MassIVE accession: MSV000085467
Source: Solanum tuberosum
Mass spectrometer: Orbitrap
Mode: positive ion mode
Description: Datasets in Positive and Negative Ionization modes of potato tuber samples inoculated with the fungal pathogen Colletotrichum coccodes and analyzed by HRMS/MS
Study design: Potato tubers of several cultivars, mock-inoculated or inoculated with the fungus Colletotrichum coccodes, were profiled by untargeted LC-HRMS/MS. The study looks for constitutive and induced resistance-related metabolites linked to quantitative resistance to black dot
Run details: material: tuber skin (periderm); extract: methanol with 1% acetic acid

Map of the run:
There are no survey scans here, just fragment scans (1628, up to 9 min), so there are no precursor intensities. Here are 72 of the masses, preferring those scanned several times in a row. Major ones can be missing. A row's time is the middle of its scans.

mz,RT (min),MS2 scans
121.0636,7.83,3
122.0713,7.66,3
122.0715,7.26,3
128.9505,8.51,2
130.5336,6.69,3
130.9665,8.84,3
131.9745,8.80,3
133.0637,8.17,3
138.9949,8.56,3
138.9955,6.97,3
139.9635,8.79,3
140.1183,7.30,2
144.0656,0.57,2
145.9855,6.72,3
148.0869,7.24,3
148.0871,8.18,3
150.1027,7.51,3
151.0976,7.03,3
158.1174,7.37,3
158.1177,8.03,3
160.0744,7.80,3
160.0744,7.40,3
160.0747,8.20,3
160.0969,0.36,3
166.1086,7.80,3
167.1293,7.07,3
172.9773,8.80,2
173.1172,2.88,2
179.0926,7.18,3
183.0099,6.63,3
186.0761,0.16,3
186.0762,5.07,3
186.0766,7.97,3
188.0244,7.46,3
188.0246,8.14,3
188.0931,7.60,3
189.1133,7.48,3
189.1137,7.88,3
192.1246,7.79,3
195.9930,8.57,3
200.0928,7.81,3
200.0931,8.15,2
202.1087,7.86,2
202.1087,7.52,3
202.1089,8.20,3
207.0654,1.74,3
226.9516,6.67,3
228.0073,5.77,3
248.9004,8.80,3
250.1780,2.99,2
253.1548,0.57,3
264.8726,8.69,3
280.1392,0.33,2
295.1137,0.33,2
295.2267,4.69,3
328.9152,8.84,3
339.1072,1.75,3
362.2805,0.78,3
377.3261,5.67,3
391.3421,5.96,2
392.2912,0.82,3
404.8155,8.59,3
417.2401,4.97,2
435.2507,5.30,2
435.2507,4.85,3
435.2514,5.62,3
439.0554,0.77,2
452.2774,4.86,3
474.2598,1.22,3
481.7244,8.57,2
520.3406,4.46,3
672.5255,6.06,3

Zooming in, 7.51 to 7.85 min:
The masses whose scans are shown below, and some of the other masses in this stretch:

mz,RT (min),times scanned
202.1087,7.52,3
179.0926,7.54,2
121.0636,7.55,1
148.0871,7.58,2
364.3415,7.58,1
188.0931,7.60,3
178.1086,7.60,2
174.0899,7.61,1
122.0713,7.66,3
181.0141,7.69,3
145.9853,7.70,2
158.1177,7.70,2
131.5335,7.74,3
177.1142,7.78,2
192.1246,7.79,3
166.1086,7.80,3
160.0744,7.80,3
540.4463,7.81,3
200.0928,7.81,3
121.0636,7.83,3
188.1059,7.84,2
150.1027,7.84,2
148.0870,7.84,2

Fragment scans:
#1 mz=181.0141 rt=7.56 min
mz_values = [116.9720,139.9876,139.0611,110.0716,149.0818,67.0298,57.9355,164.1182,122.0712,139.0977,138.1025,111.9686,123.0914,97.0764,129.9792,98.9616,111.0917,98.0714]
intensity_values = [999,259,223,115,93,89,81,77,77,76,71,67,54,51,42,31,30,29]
Reads as nickel adduct ion (NiC6H9N3+). (p = 0.63)

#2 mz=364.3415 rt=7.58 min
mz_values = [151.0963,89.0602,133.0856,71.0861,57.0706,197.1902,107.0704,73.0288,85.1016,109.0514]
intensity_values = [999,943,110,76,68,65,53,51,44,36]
Tentatively 2-[2-(2-tetradecoxyethoxy)ethoxy]ethanol, CCCCCCCCCCCCCCOCCOCCOCCO or a related isomer (C20H42O4, [M+NH4]+). (p = 0.59). Class: Organooxygen compounds.
Fragment ions: 57.0706: C4H9+ | 71.0861: C5H11+ | 73.0288: C3H5O2+ | 85.1016: C6H13+ | 107.0704: C4H11O3+ | 151.0963: C6H15O4+ | 197.1902: C13H25O+

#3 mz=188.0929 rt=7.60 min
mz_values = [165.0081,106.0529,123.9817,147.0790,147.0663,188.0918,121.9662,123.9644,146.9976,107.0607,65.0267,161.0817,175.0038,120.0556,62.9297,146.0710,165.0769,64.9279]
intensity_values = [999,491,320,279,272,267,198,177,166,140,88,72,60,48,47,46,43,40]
Ion formula C9H10N5+; adduct and structure open. This scan alone may not settle the call. Much of the strong signal is not assigned to this ion.

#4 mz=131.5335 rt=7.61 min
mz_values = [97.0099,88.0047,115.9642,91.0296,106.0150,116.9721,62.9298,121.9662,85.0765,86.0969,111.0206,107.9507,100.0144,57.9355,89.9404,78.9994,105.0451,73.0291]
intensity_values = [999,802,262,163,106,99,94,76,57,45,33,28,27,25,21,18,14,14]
Formula: undetermined. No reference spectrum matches.

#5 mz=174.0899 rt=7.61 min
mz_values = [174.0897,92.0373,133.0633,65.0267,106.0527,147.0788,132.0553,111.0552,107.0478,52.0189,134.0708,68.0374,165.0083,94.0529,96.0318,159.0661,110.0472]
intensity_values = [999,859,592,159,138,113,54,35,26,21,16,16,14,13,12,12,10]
Neutral losses: HCN to 147.0788. Fragments with one fitting formula: 132.0553 C7H6N3+. Formula: undetermined. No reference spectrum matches.

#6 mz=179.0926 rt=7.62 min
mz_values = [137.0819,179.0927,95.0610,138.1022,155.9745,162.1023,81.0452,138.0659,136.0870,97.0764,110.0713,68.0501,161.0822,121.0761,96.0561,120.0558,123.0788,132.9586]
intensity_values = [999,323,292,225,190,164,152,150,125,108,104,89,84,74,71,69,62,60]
Likely formula C8H10N4O ([M+H]+, ion C8H11N4O+). (p = 0.81).
Fragment ions: 68.0501: C4H6N+ | 81.0452: C4H5N2+ (C4H6N2O lost) | 95.0610: C5H7N2+ (C3H4N2O lost) | 96.0561: C4H6N3+ (C4H5NO lost) | 97.0764: C5H9N2+ (C3H2N2O lost) | 110.0713: C5H8N3+ (C3H3NO lost) | 120.0558: C6H6N3+ (C2H5NO lost) | 121.0761: C7H9N2+ (CH2N2O lost) | 136.0870: C7H10N3+ (HNCO lost) | 137.0819: C6H9N4+ (C2H2O lost) | 138.0659: C6H8N3O+ (C2H3N lost) | 161.0822: C8H9N4+ (H2O lost) | 179.0927: C8H11N4O+ (precursor)

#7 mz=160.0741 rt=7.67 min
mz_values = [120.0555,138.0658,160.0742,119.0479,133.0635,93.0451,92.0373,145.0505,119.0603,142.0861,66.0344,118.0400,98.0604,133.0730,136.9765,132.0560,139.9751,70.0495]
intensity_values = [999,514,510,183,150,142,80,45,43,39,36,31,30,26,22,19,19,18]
Neutral losses: HCN to 133.0635. Fragments with one fitting formula: 120.0555 C6H6N3+, 93.0451 C5H5N2+. Formula: undetermined. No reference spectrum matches.

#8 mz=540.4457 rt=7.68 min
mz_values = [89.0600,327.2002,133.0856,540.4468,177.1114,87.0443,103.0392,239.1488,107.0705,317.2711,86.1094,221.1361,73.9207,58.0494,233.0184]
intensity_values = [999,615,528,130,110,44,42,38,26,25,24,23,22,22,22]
Tentatively CCCCCCCCCCCCCCOCCOCCOCCOCCOCCOCCOCCO or a related isomer (C28H58O8, [M+NH4]+). (p = 0.61).
Fragment ions: 87.0443: C4H7O2+ | 103.0392: C4H7O3+ | 540.4468: C28H62NO8+ (precursor)

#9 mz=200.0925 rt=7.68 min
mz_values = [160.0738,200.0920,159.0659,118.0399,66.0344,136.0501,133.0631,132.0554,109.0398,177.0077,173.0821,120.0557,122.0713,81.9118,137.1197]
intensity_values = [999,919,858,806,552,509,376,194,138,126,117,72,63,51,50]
Neutral losses: HCN to 173.0821. Fragments with one fitting formula: 132.0554 C7H6N3+, 122.0713 C6H8N3+, 120.0557 C6H6N3+, 118.0399 C6H4N3+, 66.0344 C4H4N+. Formula: undetermined. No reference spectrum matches.

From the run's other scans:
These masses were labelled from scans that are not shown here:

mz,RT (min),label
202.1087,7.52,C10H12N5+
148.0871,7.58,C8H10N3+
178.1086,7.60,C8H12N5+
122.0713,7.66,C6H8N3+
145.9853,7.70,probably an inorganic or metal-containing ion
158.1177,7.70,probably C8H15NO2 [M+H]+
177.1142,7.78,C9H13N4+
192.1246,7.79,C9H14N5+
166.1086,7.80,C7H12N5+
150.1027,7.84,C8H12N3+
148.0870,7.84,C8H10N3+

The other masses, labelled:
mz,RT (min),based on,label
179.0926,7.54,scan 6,probably C8H10N4O [M+H]+
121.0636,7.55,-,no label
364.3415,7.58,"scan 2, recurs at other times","tentatively 2-[2-(2-tetradecoxyethoxy)ethoxy]ethanol or an isomer, C20H42O4 [M+NH4]+, usually a lab contaminant (perhaps background, or a peak's tail)"
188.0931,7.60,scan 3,probably C9H10N5+ (the spectrum may be mixed)
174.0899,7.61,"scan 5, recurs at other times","no label (perhaps background, or a peak's tail)"
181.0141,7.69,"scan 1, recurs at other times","probably a nickel adduct ion (perhaps background, or a peak's tail)"
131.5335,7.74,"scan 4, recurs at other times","no label (perhaps background, or a peak's tail)"
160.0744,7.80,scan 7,no label
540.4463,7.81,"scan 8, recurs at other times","tentatively CCCCCCCCCCCCCCOCCOCCOCCOCCOCCOCCOCCO or an isomer, C28H58O8 [M+NH4]+, usually a lab contaminant (perhaps background, or a peak's tail)"
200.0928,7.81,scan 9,no label
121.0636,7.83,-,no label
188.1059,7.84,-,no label